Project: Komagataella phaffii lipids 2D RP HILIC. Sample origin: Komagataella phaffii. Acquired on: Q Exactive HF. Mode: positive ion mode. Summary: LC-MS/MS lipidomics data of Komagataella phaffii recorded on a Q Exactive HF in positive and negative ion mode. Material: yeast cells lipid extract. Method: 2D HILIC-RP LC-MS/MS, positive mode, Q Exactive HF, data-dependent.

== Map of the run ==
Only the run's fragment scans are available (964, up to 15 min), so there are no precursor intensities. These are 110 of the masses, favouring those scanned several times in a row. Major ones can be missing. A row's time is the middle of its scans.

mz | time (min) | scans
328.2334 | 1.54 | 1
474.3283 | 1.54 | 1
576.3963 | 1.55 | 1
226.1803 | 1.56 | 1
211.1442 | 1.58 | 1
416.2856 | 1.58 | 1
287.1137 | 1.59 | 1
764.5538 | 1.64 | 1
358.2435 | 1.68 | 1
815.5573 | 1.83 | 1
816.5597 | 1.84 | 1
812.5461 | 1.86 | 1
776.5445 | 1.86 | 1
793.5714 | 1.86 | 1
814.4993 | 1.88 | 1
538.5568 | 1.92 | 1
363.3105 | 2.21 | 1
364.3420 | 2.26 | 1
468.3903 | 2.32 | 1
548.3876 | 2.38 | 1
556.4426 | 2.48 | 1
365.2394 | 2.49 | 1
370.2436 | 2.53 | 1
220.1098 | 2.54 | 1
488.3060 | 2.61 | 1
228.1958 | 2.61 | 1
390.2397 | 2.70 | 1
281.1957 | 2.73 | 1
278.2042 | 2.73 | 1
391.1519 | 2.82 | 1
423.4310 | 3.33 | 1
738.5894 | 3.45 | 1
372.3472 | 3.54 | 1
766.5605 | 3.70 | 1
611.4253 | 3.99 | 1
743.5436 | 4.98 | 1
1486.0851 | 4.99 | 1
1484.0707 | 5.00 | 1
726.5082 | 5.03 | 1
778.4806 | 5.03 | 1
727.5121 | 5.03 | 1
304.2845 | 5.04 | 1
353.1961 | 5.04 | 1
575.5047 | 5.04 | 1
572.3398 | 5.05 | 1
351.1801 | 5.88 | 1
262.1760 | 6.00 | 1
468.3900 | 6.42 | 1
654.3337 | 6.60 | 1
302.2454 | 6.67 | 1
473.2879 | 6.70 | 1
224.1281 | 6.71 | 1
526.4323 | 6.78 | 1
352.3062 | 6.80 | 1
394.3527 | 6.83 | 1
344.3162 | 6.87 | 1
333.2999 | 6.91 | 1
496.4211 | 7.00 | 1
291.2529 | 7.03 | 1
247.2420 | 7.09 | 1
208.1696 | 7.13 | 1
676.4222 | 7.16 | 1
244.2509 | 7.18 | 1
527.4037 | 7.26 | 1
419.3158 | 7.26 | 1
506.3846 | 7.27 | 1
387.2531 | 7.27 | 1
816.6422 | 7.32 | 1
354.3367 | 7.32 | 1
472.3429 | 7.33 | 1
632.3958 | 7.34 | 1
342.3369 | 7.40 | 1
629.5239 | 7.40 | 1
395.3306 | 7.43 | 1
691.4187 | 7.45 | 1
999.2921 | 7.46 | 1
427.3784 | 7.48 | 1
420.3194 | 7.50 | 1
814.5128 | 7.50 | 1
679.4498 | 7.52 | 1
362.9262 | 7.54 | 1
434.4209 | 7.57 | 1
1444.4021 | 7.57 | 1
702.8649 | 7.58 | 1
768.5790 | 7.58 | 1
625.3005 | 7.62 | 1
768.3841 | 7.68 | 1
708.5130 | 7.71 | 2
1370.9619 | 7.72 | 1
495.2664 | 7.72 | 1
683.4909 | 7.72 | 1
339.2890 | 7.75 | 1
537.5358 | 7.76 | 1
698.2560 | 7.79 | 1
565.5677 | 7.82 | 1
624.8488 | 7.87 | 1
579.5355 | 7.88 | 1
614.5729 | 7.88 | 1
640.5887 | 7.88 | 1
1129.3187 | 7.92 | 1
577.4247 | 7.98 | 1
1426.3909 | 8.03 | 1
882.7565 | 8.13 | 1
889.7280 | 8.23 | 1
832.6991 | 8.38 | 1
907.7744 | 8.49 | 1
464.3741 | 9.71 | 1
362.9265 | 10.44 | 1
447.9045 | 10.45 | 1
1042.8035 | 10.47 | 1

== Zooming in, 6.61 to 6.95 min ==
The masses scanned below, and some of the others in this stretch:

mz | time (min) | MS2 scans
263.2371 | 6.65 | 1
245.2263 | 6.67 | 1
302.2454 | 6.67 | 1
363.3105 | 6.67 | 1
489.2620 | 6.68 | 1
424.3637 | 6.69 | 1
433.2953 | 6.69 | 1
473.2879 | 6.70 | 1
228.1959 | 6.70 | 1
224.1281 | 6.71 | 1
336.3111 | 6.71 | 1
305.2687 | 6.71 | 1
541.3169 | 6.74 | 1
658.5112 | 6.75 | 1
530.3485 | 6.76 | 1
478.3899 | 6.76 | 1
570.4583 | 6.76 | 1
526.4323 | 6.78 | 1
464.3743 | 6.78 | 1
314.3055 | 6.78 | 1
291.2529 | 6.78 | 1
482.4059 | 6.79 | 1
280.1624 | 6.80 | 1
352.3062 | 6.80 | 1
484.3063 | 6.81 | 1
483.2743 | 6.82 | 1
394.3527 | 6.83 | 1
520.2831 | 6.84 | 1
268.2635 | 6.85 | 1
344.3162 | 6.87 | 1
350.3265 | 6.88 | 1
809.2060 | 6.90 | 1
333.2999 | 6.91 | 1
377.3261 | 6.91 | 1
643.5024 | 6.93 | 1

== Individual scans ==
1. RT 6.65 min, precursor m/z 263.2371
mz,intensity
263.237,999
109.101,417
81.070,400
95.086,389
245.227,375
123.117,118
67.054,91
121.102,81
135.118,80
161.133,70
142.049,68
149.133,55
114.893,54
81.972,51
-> Best ion formula, uncertain: C18H31O+. This ion alone may not settle the call.
Fragment ions: 67.054: C5H7+ | 81.070: C6H9+ | 95.086: C7H11+ | 109.101: C8H13+ | 121.102: C9H13+ | 123.117: C9H15+ | 135.118: C10H15+ | 149.133: C11H17+ | 161.133: C12H17+ | 245.227: C18H29+ loss of H2O | 263.237: C18H31O+ precursor

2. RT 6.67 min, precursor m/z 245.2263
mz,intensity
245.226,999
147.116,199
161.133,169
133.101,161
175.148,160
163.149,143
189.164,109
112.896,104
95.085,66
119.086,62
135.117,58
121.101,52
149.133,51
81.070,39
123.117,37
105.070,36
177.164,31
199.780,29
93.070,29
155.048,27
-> The ion is C18H29+.
Fragment ions: 81.070: C6H9+ | 93.070: C7H9+ | 95.085: C7H11+ | 105.070: C8H9+ | 119.086: C9H11+ | 121.101: C9H13+ | 123.117: C9H15+ | 133.101: C10H13+ | 135.117: C10H15+ | 147.116: C11H15+ loss of C7H14 | 149.133: C11H17+ loss of C7H12 | 161.133: C12H17+ loss of C6H12 | 163.149: C12H19+ loss of C6H10 | 175.148: C13H19+ loss of C5H10 | 177.164: C13H21+ loss of C5H8 | 189.164: C14H21+ loss of C4H8 | 245.226: C18H29+ precursor

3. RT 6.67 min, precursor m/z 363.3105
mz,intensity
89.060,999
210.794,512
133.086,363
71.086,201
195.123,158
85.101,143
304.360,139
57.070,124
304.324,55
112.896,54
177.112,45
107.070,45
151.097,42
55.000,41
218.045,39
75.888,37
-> Tentatively 3,6,9,12-Tetraoxatetracosan-1-ol, CCCCCCCCCCCCOCCOCCOCCOCCO or a related isomer (C20H42O5, [M+H]+). Class: Organooxygen compounds.
Fragment ions: 57.070: C4H9+ | 71.086: C5H11+ | 85.101: C6H13+ | 107.070: C4H11O3+ | 151.097: C6H15O4+ | 195.123: C8H19O5+

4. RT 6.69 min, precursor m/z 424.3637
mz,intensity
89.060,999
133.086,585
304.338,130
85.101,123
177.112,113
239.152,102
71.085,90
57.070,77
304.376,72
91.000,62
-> Laureth-5, CCCCCCCCCCCCOCCOCCOCCOCCOCCO or a close isomer (C22H46O6, [M+NH4]+). Class: Organooxygen compounds.
Fragment ions: 57.070: C4H9+ | 71.085: C5H11+ | 85.101: C6H13+
Possible structures for C22H46O6 [M+NH4]+ (probability): 0.33 Laureth-5, CCCCCCCCCCCCOCCOCCOCCOCCOCCO | 0.07 CCCCCC(C)CCCCCOCCOCCOCCOCCOCCO | 0.06 CCCCCCCCC(C)CCOCCOCCOCCOCCOCCO | 0.03 CCCCCCC(C)CCCCOCCOCCOCCOCCOCCO | 0.51 something else

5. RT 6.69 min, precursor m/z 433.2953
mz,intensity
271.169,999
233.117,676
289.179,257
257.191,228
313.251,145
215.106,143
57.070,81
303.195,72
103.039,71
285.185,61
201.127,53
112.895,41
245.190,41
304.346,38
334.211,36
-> Best ion formula, uncertain: C26H41O5+.
Fragment ions: 57.070: C4H9+ | 103.039: C4H7O3+ | 201.127: C14H17O+ | 215.106: C14H15O2+ | 233.117: C14H17O3+ | 245.190: C17H25O+ | 257.191: C18H25O+ | 271.169: C18H23O2+ | 285.185: C19H25O2+ | 289.179: C18H25O3+ | 303.195: C19H27O3+ | 313.251: C22H33O+

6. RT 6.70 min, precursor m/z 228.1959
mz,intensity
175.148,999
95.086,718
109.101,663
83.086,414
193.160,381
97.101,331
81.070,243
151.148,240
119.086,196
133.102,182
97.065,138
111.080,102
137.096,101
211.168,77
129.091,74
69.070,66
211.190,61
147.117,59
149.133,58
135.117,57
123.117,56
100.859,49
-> The ion is C13H26NO2+. Class: Fatty Acyls.
Fragment ions: 69.070: C5H9+ | 81.070: C6H9+ | 83.086: C6H11+ | 95.086: C7H11+ | 97.065: C6H9O+ | 97.101: C7H13+ | 109.101: C8H13+ | 111.080: C7H11O+ | 119.086: C9H11+ | 123.117: C9H15+ | 129.091: C7H13O2+ loss of C6H13N | 133.102: C10H13+ | 135.117: C10H15+ | 147.117: C11H15+ | 149.133: C11H17+ | 151.148: C11H19+ loss of C2H7NO2 | 175.148: C13H19+ loss of 2 H2O + NH3 | 193.160: C13H21O+ loss of H2O + NH3

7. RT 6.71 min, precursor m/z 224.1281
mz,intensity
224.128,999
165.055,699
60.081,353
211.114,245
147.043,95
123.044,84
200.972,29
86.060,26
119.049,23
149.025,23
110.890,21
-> Likely tyrosine betaine, C[N+](C)(C)C(Cc1ccc(O)cc1)C(=O)O (C12H18NO3, [M]+). Class: Carboxylic acids and derivatives.
Fragment ions: 60.081: C3H10N+ protonated trimethylamine | 123.044: C7H7O2+ | 147.043: C9H7O2+ | 165.055: C9H9O3+ (*C(Cc1ccc(O)cc1)C(=O)O) | 224.128: C12H18NO3+ precursor
Possible structures for C12H18NO3 [M]+ (probability): 0.71 tyrosine betaine, C[N+](C)(C)C(Cc1ccc(O)cc1)C(=O)O | 0.29 something else

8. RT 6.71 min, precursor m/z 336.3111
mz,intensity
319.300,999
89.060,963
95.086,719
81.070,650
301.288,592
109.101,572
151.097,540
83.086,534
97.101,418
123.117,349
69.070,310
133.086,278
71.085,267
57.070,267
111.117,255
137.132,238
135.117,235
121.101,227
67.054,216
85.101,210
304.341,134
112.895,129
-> The ion is C18H42NO4+.
Fragment ions: 57.070: C4H9+ | 67.054: C5H7+ | 69.070: C5H9+ | 71.085: C5H11+ | 81.070: C6H9+ | 83.086: C6H11+ | 85.101: C6H13+ | 95.086: C7H11+ | 97.101: C7H13+ | 109.101: C8H13+ | 111.117: C8H15+ | 121.101: C9H13+ | 123.117: C9H15+ | 135.117: C10H15+ | 137.132: C10H17+ | 151.097: C6H15O4+

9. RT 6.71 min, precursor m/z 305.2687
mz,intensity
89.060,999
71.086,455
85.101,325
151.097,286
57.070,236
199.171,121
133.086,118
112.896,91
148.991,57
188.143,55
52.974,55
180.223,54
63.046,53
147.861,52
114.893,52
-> Tentatively 2-[2-(2-undecoxyethoxy)ethoxy]ethanol, CCCCCCCCCCCOCCOCCOCCO or a related isomer (C17H36O4, [M+H]+). Class: Organooxygen compounds.
Fragment ions: 57.070: C4H9+ | 71.086: C5H11+ | 85.101: C6H13+ | 151.097: C6H15O4+
Possible structures for C17H36O4 [M+H]+ (probability): 0.40 2-[2-(2-undecoxyethoxy)ethoxy]ethanol, CCCCCCCCCCCOCCOCCOCCO | 0.04 2-[2-[2-(2-methyldecoxy)ethoxy]ethoxy]ethanol, CCCCCCCCC(C)COCCOCCOCCO | 0.56 something else

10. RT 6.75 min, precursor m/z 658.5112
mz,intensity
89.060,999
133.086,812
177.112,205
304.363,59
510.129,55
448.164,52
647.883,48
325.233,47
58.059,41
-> Likely formula C33H68O11 ([M+NH4]+, ion C33H72NO11+). Class: Organooxygen compounds.
Fragment ions: 89.060: C4H9O2+ | 133.086: C6H13O3+ | 177.112: C8H17O4+
Possible structures for C33H68O11 [M+NH4]+ (probability): 0.23 C13-Alcohol-10-ethoxylate, CCCCCCCCCCCCCOCCOCCOCCOCCOCCOCCOCCOCCOCCOCCO | 0.20 CCCCCCCCCCCC(C)OCCOCCOCCOCCOCCOCCOCCOCCOCCOCCO | 0.05 CC(C)CCCCCCCCCCOCCOCCOCCOCCOCCOCCOCCOCCOCCOCCO | 0.52 something else

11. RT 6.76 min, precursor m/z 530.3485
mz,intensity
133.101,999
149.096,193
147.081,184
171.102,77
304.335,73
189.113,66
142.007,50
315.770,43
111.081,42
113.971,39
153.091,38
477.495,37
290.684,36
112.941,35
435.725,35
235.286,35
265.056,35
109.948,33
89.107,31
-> Likely formula C31H44O6 ([M+NH4]+, ion C31H48NO6+).
Fragment ions: 111.081: C7H11O+ | 133.101: C10H13+ | 147.081: C10H11O+ | 149.096: C10H13O+ | 171.102: C9H15O3+ | 189.113: C9H17O4+

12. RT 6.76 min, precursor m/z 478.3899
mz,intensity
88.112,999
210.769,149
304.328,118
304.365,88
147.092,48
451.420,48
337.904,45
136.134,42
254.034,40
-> Best ion formula, uncertain: C29H52NO4+. Class: Steroids and steroid derivatives.
Fragment ions: 88.112: C5H14N+

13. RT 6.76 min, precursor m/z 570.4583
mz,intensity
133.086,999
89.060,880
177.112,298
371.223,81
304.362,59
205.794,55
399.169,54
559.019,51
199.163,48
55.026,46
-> Likely formula C29H60O9 ([M+NH4]+, ion C29H64NO9+). Class: Organooxygen compounds.
Fragment ions: 89.060: C4H9O2+ | 133.086: C6H13O3+ | 177.112: C8H17O4+
Possible structures for C29H60O9 [M+NH4]+ (probability): 0.26 CCCCCCCCCCCC(C)OCCOCCOCCOCCOCCOCCOCCOCCO | 0.14 CCCCCCCCCCCCCOCCOCCOCCOCCOCCOCCOCCOCCO | 0.04 CCCCCCCCCCC(CC)OCCOCCOCCOCCOCCOCCOCCOCCO (in silico) | 0.03 CCCCCCC(CCCCCC)OCCOCCOCCOCCOCCOCCOCCOCCO (in silico) | 0.53 something else

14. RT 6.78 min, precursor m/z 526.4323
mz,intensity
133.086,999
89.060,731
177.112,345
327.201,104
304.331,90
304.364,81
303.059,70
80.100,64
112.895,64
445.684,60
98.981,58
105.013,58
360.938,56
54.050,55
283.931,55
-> Best ion formula, uncertain: C27H60NO8+. The call may need more than this one scan.
Fragment ions: 327.201: C14H31O8+
Possible structures for C27H56O8 [M+NH4]+ (probability): 0.11 CCCCCCCCCCCCCOCCOCCOCCOCCOCCOCCOCCO | 0.09 CC(C)CCCCCCCCCCOCCOCCOCCOCCOCCOCCOCCO | 0.80 something else

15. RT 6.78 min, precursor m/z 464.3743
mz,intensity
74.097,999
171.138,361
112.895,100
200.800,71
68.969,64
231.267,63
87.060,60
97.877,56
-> Best ion formula, uncertain: C28H50NO4+. Class: Steroids and steroid derivatives.
Fragment ions: 74.097: C4H12N+ | 171.138: C10H19O2+

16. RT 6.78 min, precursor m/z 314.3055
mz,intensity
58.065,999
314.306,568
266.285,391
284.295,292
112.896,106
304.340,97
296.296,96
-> The ion is C19H40NO2+.
Fragment ions: 58.065: C3H8N+ | 266.285: C18H36N+ loss of CH4O2 | 284.295: C18H38NO+ loss of CH2O | 296.296: C19H38NO+ loss of H2O | 314.306: C19H40NO2+ precursor

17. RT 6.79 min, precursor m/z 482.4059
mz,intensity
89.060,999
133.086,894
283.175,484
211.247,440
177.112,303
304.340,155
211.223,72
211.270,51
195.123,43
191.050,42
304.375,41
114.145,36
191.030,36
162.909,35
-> Likely formula C25H52O7 ([M+NH4]+, ion C25H56NO7+). Class: Organooxygen compounds.
Fragment ions: 195.123: C8H19O5+ | 283.175: C12H27O7+
Possible structures for C25H52O7 [M+NH4]+ (probability): 0.28 CCCCCCCCCCCCCOCCOCCOCCOCCOCCOCCO | 0.06 CCCCCCCCCCCC(C)OCCOCCOCCOCCOCCOCCO (in silico) | 0.66 something else

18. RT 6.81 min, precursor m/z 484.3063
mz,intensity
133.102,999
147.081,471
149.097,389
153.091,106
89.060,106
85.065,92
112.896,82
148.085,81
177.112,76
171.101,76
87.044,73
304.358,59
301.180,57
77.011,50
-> The ion is C29H42NO5+.
Fragment ions: 85.065: C5H9O+ | 87.044: C4H7O2+ | 133.102: C10H13+ | 147.081: C10H11O+ | 149.097: C10H13O+ | 153.091: C9H13O2+ | 171.101: C9H15O3+ | 301.180: C19H25O3+

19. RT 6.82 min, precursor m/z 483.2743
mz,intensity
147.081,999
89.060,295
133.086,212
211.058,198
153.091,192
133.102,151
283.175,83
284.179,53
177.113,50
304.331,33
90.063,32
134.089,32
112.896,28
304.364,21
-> The ion is C29H39O6+.
Fragment ions: 133.102: C10H13+ | 147.081: C10H11O+ | 153.091: C9H13O2+

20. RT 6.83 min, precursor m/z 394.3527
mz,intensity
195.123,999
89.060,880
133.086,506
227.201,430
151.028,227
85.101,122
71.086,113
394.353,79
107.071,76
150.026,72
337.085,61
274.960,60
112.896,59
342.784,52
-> Likely formula C21H44O5 ([M+NH4]+, ion C21H48NO5+). Class: Organooxygen compounds.
Fragment ions: 71.086: C5H11+ | 85.101: C6H13+ | 107.071: C4H11O3+ | 195.123: C8H19O5+ | 394.353: C21H48NO5+ precursor
Possible structures for C21H44O5 [M+NH4]+ (probability): 0.13 2-[2-[2-(2-tridecoxyethoxy)ethoxy]ethoxy]ethanol, CCCCCCCCCCCCCOCCOCCOCCOCCO | 0.06 2-[2-[2-(2-tridecan-7-yloxyethoxy)ethoxy]ethoxy]ethanol, CCCCCCC(CCCCCC)OCCOCCOCCOCCO | 0.04 CCCCCCCCCCCC(C)OCCOCCOCCOCCO (in silico) | 0.77 something else

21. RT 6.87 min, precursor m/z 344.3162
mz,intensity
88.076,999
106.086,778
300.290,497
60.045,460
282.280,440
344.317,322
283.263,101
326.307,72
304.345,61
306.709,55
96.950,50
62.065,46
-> The ion is C20H42NO3+.
Fragment ions: 60.045: C2H6NO+ | 88.076: C4H10NO+ | 106.086: C4H12NO2+ | 282.280: C18H36NO+ loss of C2H6O2 | 283.263: C18H35O2+ loss of C2H7NO | 300.290: C18H38NO2+ loss of C2H4O | 326.307: C20H40NO2+ loss of H2O | 344.317: C20H42NO3+ precursor

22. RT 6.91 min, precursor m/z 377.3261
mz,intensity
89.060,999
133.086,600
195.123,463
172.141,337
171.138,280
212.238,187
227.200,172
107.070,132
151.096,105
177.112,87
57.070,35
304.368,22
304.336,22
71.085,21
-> Elutes with scan 20, and the two masses fit one molecule, C21H44O5, as [M+NH4]+ there and [M+H]+ here. That would make the ion C21H45O5+.
Fragment ions: 107.070: C4H11O3+ | 151.096: C6H15O4+ | 171.138: C10H19O2+ | 195.123: C8H19O5+
Possible structures for C21H44O5 [M+H]+ (probability): 0.46 2-[2-[2-(2-tridecoxyethoxy)ethoxy]ethoxy]ethanol, CCCCCCCCCCCCCOCCOCCOCCOCCO | 0.54 something else

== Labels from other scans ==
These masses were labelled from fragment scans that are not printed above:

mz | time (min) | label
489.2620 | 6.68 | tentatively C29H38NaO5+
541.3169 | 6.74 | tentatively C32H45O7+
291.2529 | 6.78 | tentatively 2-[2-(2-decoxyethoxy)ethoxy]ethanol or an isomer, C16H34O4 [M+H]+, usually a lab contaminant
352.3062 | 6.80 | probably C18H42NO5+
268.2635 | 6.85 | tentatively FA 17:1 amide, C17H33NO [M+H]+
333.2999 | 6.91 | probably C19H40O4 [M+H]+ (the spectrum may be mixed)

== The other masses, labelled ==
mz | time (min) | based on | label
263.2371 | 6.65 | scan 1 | tentatively C18H31O+
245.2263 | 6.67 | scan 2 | C18H29+
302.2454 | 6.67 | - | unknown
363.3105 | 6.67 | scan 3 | tentatively 3,6,9,12-Tetraoxatetracosan-1-ol or an isomer, C20H42O5 [M+H]+, usually a lab contaminant
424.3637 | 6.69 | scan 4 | Laureth-5 or an isomer, C22H46O6 [M+NH4]+, usually a lab contaminant
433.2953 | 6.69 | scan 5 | tentatively C26H41O5+
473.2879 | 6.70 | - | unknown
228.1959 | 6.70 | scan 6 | C13H26NO2+
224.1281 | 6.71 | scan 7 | likely tyrosine betaine, C12H18NO3 [M]+
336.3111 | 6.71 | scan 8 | C18H42NO4+
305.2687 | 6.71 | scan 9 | tentatively 2-[2-(2-undecoxyethoxy)ethoxy]ethanol or an isomer, C17H36O4 [M+H]+, usually a lab contaminant
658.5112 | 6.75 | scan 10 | probably C33H68O11 [M+NH4]+
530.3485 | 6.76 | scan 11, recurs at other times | probably C31H44O6 [M+NH4]+ (perhaps background, or a peak's tail)
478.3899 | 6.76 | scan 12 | tentatively C29H52NO4+
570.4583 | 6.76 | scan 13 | probably C29H60O9 [M+NH4]+
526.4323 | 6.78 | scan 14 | tentatively C27H60NO8+
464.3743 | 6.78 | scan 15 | tentatively C28H50NO4+
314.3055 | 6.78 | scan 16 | C19H40NO2+
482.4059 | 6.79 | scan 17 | probably C25H52O7 [M+NH4]+
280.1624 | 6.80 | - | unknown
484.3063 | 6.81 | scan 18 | C29H42NO5+
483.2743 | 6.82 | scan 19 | C29H39O6+
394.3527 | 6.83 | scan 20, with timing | probably [M+NH4]+ of the molecule that gives 377.3261 (C21H44O5)
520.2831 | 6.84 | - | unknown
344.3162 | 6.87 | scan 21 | C20H42NO3+
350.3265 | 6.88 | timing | probably [M+NH4]+ of the molecule that gives 333.2999 (C19H40O4)
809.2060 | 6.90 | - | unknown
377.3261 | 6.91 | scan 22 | probably C21H44O5 [M+H]+
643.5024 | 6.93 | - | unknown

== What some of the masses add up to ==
- At 6.91 min, 2 masses probably come from one molecule, C19H40O4: 333.2999 [M+H]+ and 350.3265 [M+NH4]+.
- At 6.91 min, 2 masses probably come from one molecule, C21H44O5: 377.3261 [M+H]+ and 394.3527 [M+NH4]+.